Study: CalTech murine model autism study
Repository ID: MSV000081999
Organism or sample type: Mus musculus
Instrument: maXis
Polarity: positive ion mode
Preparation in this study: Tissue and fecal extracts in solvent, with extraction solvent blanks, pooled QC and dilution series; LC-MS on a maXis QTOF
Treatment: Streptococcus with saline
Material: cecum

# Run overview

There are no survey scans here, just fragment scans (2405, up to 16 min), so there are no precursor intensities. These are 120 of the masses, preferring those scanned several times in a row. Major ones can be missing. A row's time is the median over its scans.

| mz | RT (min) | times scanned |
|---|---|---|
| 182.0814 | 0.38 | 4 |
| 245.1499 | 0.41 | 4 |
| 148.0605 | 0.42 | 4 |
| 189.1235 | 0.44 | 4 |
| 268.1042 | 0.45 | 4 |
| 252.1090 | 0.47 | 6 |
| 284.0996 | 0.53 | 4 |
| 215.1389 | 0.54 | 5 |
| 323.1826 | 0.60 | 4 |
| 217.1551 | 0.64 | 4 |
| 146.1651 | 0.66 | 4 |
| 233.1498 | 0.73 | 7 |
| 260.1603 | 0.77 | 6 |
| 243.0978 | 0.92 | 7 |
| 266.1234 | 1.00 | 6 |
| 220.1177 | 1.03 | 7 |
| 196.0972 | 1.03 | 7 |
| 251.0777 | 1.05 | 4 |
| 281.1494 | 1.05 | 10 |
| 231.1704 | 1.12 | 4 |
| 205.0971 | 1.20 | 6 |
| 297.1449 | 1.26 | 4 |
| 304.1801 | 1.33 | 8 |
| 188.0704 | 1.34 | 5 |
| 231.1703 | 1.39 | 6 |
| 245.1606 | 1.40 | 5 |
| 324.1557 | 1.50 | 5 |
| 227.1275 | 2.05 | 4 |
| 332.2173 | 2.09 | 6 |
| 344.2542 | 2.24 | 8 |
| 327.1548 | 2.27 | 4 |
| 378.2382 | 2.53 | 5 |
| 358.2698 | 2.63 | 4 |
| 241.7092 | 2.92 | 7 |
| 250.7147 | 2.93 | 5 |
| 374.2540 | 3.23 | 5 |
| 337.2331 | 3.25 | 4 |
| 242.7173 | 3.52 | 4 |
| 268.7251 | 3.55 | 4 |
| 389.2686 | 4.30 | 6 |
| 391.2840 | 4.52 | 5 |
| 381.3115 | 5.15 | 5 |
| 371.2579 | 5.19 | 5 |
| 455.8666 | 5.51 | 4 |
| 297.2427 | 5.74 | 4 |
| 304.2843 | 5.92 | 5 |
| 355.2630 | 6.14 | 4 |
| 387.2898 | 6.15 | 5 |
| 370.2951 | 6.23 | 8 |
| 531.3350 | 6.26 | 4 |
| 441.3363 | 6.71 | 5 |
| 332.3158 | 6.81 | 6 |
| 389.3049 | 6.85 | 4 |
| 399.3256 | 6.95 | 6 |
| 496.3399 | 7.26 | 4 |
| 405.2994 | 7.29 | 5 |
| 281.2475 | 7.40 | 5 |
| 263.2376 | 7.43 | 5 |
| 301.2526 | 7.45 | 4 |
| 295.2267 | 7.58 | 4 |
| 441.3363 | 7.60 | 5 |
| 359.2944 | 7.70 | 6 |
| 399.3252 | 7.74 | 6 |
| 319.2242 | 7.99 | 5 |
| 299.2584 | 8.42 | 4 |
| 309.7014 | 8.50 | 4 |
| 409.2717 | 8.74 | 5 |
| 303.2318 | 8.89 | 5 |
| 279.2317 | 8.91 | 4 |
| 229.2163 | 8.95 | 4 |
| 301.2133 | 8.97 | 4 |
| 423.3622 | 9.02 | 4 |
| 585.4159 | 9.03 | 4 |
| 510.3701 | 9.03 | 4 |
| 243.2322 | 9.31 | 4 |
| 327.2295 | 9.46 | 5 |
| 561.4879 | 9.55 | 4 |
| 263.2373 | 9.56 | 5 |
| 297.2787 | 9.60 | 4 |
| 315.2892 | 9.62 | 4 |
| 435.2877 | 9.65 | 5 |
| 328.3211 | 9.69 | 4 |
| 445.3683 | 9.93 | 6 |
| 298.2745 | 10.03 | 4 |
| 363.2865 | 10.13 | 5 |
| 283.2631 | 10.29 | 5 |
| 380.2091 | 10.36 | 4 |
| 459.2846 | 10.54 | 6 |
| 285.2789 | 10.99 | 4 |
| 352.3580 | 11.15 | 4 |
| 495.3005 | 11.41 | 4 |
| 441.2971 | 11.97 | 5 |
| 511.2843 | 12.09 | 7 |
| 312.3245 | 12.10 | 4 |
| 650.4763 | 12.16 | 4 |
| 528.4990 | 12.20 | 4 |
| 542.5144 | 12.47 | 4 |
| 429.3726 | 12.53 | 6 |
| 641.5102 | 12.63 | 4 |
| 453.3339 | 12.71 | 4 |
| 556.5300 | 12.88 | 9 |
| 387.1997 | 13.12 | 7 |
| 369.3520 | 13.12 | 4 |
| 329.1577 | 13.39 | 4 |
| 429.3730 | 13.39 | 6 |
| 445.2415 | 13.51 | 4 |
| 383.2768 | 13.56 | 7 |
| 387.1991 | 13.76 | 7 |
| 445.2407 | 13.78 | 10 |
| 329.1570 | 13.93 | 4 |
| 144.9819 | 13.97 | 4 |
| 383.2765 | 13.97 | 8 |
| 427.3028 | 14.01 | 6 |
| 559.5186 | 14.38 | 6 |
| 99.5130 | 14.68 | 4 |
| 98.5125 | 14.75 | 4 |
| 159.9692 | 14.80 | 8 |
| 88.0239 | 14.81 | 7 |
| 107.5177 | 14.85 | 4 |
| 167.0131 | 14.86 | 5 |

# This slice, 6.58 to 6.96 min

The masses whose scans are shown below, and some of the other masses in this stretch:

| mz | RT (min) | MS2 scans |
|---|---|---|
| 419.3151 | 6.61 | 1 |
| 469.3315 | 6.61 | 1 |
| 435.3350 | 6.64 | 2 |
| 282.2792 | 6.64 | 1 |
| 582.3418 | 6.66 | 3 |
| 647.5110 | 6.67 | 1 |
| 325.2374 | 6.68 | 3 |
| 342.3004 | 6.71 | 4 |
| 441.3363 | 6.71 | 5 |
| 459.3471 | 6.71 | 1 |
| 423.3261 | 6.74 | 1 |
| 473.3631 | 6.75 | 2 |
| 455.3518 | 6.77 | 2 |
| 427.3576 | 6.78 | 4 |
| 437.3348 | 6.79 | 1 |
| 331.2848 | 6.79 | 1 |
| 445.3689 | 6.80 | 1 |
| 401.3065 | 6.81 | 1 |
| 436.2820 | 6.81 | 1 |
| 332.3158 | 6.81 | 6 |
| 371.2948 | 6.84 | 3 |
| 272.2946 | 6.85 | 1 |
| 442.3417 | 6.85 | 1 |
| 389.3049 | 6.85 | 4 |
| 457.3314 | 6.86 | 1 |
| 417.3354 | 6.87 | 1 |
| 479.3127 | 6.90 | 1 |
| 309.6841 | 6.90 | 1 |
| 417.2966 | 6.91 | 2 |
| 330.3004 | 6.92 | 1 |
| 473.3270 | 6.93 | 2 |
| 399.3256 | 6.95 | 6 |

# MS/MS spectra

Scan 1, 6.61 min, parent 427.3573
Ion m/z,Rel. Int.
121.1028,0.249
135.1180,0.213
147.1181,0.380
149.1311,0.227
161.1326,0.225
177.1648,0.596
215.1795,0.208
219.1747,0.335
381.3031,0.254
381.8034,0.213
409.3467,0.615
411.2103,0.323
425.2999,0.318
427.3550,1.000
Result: Composition C29H47O2+; not identified further.

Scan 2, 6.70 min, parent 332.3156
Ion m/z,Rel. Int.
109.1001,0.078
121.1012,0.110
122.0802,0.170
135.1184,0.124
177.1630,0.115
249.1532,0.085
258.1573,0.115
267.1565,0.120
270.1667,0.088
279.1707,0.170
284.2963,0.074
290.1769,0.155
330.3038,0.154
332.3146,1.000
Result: Best ion formula, uncertain: C19H42NO3+. A better scan would help confirm this.

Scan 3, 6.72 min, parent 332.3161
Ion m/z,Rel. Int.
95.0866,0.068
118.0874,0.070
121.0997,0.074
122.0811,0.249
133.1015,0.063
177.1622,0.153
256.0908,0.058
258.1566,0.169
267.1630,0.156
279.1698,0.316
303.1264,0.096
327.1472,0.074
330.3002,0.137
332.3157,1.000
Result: Best ion formula, uncertain: C19H42NO3+. A better scan would help confirm this.

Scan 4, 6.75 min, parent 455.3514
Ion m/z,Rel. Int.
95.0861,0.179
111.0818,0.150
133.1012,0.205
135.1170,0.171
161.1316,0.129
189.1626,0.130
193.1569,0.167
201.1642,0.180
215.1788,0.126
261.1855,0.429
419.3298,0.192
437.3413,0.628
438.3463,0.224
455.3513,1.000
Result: Composition C30H47O3+; not identified further.
Peaks: m/z 95.0861 C7H11+; m/z 133.1012 C10H13+; m/z 135.1170 C10H15+; m/z 201.1642 C15H21+; m/z 215.1788 C16H23+; m/z 261.1855 C17H25O2+ loss of C13H22O; m/z 419.3298 C30H43O+ loss of 2 H2O; m/z 437.3413 C30H45O2+ loss of H2O; m/z 455.3513 C30H47O3+ (precursor)

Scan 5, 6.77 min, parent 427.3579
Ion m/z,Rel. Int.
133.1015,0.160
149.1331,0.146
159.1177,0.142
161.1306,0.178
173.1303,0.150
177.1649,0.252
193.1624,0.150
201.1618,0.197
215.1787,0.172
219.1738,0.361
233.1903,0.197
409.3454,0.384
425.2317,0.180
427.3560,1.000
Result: C29H47O2+; most likely C29H46O2 as [M+H]+. No structure assigned. Class: Prenol lipids.
Peaks: m/z 133.1015 C10H13+; m/z 149.1331 C11H17+; m/z 159.1177 C12H15+; m/z 177.1649 C13H21+; m/z 215.1787 C16H23+; m/z 219.1738 C15H23O+; m/z 233.1903 C16H25O+ loss of C13H22O; m/z 409.3454 C29H45O+ loss of H2O; m/z 427.3560 C29H47O2+ (precursor)

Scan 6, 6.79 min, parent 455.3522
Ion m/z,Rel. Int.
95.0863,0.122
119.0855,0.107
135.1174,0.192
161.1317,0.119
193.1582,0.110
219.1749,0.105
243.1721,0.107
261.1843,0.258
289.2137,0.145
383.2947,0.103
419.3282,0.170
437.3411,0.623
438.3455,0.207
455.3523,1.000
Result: C30H47O3+; most likely C30H46O3 as [M+H]+. No structure assigned. Class: Prenol lipids.
Peaks: m/z 95.0863 C7H11+; m/z 119.0855 C9H11+; m/z 135.1174 C10H15+; m/z 161.1317 C12H17+; m/z 193.1582 C13H21O+; m/z 219.1749 C15H23O+; m/z 261.1843 C17H25O2+ loss of C13H22O; m/z 383.2947 C26H39O2+ loss of C4H8O; m/z 437.3411 C30H45O2+ loss of H2O; m/z 455.3523 C30H47O3+ (precursor)

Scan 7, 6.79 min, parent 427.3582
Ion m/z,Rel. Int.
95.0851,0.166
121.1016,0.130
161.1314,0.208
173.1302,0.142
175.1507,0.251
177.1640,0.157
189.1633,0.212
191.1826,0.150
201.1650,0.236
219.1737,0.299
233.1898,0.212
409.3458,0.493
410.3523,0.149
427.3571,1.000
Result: Composition C29H47O2+; not identified further. A better scan would help confirm this.
Peaks: m/z 95.0851 C7H11+; m/z 121.1016 C9H13+; m/z 177.1640 C13H21+; m/z 189.1633 C14H21+; m/z 219.1737 C15H23O+; m/z 233.1898 C16H25O+ loss of C13H22O; m/z 409.3458 C29H45O+ loss of H2O; m/z 427.3571 C29H47O2+ (precursor)
Candidates for C29H46O2 [M+H]+, with the chance of each: CC(C)=CC(=O)CC(C)C1CCC2C3CC=C4C(C)(C)C(O)CCC4(C)C3CCC12C (0.14); CC(C)=CCC(=O)C(C)C1CCC2C3CC=C4C(C)(C)C(O)CCC4(C)C3CCC12C (0.04); not listed (0.82)

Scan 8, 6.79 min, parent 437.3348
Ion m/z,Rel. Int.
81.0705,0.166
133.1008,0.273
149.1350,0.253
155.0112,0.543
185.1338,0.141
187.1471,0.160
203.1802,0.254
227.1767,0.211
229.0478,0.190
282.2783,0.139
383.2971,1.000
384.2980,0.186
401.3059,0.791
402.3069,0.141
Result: Low-mass fragments fit 133.1008 C10H13+, 81.0705 C6H9+. No formula scored well. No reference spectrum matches.

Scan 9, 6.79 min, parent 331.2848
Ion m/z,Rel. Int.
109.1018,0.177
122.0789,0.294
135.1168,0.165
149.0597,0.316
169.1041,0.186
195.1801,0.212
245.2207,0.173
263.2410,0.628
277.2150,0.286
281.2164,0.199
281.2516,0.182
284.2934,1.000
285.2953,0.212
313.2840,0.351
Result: Best ion formula, uncertain: C19H39O4+. A better scan would help confirm this. Much of the strong signal is not assigned to this ion.

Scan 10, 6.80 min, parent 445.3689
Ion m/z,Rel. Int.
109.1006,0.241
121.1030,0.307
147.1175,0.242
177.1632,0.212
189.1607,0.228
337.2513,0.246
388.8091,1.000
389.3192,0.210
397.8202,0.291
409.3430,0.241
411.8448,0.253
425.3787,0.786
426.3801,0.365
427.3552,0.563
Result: Low-mass fragments fit 147.1175 C11H15+, 109.1006 C8H13+. No formula scored well. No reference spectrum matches.

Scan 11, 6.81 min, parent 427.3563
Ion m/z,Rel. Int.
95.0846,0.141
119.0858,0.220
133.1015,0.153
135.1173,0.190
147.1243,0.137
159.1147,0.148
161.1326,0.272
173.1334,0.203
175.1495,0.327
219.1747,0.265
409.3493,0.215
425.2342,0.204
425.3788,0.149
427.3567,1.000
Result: Composition C29H47O2+; not identified further.

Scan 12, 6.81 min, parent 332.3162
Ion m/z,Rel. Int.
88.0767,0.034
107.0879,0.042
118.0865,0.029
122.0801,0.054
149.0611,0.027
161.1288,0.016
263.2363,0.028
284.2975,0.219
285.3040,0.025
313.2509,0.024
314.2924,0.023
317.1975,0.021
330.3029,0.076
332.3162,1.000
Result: Best ion formula, uncertain: C19H42NO3+. A better scan would help confirm this.

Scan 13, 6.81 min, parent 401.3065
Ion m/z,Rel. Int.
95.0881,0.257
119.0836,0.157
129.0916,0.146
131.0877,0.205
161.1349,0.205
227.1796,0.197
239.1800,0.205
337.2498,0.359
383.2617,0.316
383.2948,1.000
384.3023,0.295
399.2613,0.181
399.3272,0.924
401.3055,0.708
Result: Best ion formula, uncertain: C26H41O3+.

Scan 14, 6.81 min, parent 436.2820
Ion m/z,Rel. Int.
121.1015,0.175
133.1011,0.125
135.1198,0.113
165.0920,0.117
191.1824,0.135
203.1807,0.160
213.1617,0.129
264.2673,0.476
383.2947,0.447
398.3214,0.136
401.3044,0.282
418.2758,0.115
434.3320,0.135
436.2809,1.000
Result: Best ion formula, uncertain: C21H43NO6P+. Another ion of the same compound would help confirm this.

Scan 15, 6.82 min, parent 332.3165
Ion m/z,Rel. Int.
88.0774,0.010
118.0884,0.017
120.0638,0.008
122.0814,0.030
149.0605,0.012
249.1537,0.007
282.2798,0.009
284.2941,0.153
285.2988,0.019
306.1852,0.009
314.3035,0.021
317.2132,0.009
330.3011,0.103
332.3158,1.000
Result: Best ion formula, uncertain: C19H42NO3+. A better scan would help confirm this.
Peaks: m/z 122.0814 C4H12NO3+; m/z 282.2798 C18H36NO+; m/z 284.2941 C18H38NO+ loss of CH4O2; m/z 332.3158 C19H42NO3+ (precursor)

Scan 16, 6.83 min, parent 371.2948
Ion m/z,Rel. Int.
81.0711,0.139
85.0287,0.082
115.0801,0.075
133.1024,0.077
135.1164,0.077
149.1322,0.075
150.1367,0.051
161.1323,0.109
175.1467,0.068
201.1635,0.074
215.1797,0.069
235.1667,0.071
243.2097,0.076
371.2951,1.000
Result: Composition C25H39O2+; not identified further.

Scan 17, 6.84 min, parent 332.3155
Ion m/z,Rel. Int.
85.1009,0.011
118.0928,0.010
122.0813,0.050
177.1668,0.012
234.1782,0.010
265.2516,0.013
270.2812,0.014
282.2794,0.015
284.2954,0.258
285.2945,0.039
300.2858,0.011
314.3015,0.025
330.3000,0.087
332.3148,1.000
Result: Best ion formula, uncertain: C19H42NO3+. A better scan would help confirm this.
Peaks: m/z 85.1009 C6H13+; m/z 122.0813 C4H12NO3+; m/z 265.2516 C18H33O+; m/z 282.2794 C18H36NO+; m/z 284.2954 C18H38NO+ loss of CH4O2; m/z 332.3148 C19H42NO3+ (precursor)

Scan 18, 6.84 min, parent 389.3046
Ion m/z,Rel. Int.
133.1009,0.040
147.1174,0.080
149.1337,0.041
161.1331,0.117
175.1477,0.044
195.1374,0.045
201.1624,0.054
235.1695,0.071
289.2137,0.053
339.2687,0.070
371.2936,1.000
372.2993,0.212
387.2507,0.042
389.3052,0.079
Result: Composition C25H41O3+; not identified further. Class: Steroids and steroid derivatives.
Peaks: m/z 133.1009 C10H13+; m/z 147.1174 C11H15+; m/z 161.1331 C12H17+; m/z 175.1477 C13H19+; m/z 195.1374 C12H19O2+ loss of C13H22O; m/z 235.1695 C15H23O2+ loss of C10H18O; m/z 339.2687 C24H35O+; m/z 371.2936 C25H39O2+ loss of H2O; m/z 389.3052 C25H41O3+ (precursor)

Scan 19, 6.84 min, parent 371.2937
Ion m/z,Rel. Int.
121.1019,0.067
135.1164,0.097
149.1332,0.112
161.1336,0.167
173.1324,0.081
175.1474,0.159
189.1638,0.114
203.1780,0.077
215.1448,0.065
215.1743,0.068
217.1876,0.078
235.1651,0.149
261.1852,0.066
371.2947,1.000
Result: Composition C25H39O2+; not identified further.

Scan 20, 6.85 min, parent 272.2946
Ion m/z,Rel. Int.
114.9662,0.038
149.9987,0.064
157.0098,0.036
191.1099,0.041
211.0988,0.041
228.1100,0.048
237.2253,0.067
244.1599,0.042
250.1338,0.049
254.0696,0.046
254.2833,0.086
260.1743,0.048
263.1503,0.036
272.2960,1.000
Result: Best ion formula, uncertain: C17H38NO+.

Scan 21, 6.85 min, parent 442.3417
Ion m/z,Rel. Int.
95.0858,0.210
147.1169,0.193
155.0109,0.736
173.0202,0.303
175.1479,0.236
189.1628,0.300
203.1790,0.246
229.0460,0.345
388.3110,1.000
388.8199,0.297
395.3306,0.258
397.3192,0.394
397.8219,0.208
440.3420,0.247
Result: Precursor loses 3 H2O to 388.3110. Low-mass fragments fit 147.1169 C11H15+, 95.0858 C7H11+. No formula scored well. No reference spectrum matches.

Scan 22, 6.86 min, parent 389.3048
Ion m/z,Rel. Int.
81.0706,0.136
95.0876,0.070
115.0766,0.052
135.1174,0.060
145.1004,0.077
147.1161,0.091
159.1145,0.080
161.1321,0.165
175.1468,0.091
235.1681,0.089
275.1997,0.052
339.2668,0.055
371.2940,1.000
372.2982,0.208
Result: Composition C25H41O3+; not identified further. Class: Steroids and steroid derivatives. A better scan would help confirm this.
Peaks: m/z 81.0706 C6H9+; m/z 135.1174 C10H15+; m/z 145.1004 C11H13+; m/z 147.1161 C11H15+; m/z 161.1321 C12H17+; m/z 275.1997 C18H27O2+ loss of C7H14O; m/z 371.2940 C25H39O2+ loss of H2O
Candidates for C25H42O4 [M+H-H2O]+, with the chance of each: Methyl Deoxycholate, COC(=O)CCC(C)C1CCC2C3CCC4CC(O)CCC4(C)C3CC(O)C12C (0.20); COC1CCC2(C)C(CCC3C2CC(O)C2(C)C(C(C)CCC(=O)O)CCC32)C1 (0.03); not listed (0.77)

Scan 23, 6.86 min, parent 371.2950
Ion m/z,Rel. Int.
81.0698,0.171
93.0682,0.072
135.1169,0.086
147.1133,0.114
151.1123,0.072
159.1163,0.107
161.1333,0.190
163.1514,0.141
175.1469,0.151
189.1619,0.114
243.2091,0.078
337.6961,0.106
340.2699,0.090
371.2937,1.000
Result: Composition C25H39O2+; not identified further.

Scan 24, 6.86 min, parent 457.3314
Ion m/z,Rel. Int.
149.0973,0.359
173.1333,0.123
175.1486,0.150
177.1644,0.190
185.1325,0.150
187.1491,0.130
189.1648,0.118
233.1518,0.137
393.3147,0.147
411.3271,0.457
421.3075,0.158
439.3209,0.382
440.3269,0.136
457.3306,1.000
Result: Composition C29H45O4+; not identified further.
Peaks: m/z 173.1333 C13H17+; m/z 175.1486 C13H19+; m/z 177.1644 C13H21+; m/z 185.1325 C14H17+; m/z 187.1491 C14H19+; m/z 189.1648 C14H21+; m/z 393.3147 C28H41O+ loss of CH2O2 + H2O; m/z 411.3271 C28H43O2+ loss of CH2O2; m/z 439.3209 C29H43O3+ loss of H2O

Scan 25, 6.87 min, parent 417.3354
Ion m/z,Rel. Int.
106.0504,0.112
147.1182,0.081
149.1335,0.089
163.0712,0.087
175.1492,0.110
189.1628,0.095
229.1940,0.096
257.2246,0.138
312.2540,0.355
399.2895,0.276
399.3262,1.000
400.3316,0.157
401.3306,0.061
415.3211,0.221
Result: Composition C27H45O3+; not identified further.

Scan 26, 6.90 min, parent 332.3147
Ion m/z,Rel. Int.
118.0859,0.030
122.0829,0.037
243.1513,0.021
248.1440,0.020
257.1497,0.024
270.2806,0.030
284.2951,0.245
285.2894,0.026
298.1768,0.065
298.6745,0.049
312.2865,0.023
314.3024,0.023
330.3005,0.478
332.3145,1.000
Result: Best ion formula, uncertain: C19H42NO3+. A better scan would help confirm this.

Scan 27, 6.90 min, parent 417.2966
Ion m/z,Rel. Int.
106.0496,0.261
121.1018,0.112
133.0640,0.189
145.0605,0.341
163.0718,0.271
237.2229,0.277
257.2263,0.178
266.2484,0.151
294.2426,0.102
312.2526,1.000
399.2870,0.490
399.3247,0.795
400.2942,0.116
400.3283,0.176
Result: C21H41N2O6+; most likely C21H40N2O6 as [M+H]+. No structure assigned. A better scan would help confirm this.
Peaks: m/z 106.0496 C3H8NO3+; m/z 121.1018 C9H13+; m/z 133.0640 C9H9O+; m/z 145.0605 C5H9N2O3+; m/z 163.0718 C5H11N2O4+; m/z 257.2263 C19H29+; m/z 266.2484 C17H32NO+ loss of C4H9NO5; m/z 294.2426 C18H32NO2+ loss of C3H9NO4; m/z 312.2526 C18H34NO3+ loss of C3H7NO3; m/z 399.2870 C21H39N2O5+ loss of H2O
Candidates for C21H40N2O6 [M+H]+, with the chance of each: CCCCCCCCCCCCCC(O)CC(=O)NCC(=O)NC(CO)C(=O)O (in silico) (0.11); CC(C)CCCCCCCCCCC(O)CC(=O)NCC(=O)NC(CO)C(=O)O (in silico) (0.04); not listed (0.85)

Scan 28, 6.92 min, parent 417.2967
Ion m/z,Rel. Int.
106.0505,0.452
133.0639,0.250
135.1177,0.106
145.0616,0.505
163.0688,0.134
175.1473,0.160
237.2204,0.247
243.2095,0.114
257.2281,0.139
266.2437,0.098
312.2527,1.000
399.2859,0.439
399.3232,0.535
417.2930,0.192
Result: C21H41N2O6+; most likely C21H40N2O6 as [M+H]+. No structure assigned. A better scan would help confirm this.
Peaks: m/z 106.0505 C3H8NO3+; m/z 133.0639 C9H9O+; m/z 135.1177 C10H15+; m/z 145.0616 C5H9N2O3+; m/z 237.2204 C16H29O+ loss of C5H12N2O5; m/z 312.2527 C18H34NO3+ loss of C3H7NO3; m/z 399.2859 C21H39N2O5+ loss of H2O; m/z 417.2930 C21H41N2O6+ (precursor)
Candidates for C21H40N2O6 [M+H]+, with the chance of each: CCCCCCCCCCCCCC(O)CC(=O)NCC(=O)NC(CO)C(=O)O (in silico) (0.11); CC(C)CCCCCCCCCCC(O)CC(=O)NCC(=O)NC(CO)C(=O)O (in silico) (0.04); not listed (0.85)

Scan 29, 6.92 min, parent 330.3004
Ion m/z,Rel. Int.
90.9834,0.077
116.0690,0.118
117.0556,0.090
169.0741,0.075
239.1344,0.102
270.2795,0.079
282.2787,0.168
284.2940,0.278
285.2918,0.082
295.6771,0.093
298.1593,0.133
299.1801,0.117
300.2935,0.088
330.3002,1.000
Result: Composition C19H40NO3+; not identified further.

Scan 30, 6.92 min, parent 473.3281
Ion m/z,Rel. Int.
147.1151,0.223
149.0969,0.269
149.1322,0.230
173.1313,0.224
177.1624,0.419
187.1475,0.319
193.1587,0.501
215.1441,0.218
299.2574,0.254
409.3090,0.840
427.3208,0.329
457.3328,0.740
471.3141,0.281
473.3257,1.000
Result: C29H45O5+; most likely C29H44O5 as [M+H]+. No structure assigned.

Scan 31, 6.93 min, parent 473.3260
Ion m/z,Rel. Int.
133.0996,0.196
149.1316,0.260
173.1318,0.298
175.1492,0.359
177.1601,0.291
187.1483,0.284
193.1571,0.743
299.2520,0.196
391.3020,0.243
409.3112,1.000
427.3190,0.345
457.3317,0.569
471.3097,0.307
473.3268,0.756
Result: Best ion formula, uncertain: C29H45O5+. A better scan would help confirm this.

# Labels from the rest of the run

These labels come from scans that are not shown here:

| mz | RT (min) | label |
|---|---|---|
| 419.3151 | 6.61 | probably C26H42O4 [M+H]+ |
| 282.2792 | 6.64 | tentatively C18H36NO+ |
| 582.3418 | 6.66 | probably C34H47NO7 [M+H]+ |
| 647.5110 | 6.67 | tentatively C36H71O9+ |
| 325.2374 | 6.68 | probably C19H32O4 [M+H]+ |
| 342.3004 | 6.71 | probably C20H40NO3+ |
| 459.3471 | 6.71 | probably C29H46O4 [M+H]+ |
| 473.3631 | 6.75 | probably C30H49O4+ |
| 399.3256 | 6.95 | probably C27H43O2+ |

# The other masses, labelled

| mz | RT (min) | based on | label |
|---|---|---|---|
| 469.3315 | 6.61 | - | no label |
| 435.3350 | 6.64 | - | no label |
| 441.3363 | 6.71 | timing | probably [M+H-H2O]+ of the molecule that gives 459.3471 (C29H46O4) |
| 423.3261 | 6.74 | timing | probably [M+H-2H2O]+ of the molecule that gives 459.3471 (C29H46O4) |
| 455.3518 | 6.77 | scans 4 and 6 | probably C30H46O3 [M+H]+ |
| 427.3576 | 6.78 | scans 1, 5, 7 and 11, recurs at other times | probably C29H46O2 [M+H]+ (perhaps background, or a peak's tail) |
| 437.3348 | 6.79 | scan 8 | no label |
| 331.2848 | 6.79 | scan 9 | tentatively C19H39O4+ (the spectrum may be mixed) |
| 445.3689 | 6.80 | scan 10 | no label |
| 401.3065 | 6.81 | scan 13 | tentatively C26H41O3+ |
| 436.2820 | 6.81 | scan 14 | tentatively C21H43NO6P+ |
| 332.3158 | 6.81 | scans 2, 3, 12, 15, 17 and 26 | tentatively C19H42NO3+ |
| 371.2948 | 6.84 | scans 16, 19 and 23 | probably C25H39O2+ |
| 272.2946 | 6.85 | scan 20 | tentatively C17H38NO+ |
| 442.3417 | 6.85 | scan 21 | no label |
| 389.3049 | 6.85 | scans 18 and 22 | C25H41O3+ |
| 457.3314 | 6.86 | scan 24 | C29H45O4+ |
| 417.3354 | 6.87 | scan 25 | probably C27H45O3+ |
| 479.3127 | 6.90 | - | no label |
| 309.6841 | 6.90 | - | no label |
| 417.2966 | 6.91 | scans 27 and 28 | probably C21H40N2O6 [M+H]+ |
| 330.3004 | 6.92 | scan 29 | probably C19H40NO3+ |
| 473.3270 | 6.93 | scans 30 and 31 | probably C29H44O5 [M+H]+ |

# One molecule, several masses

- At 6.71 min, 3 masses probably come from one molecule, C29H46O4: 459.3471 [M+H]+, 441.3363 [M+H-H2O]+ and 423.3261 [M+H-2H2O]+.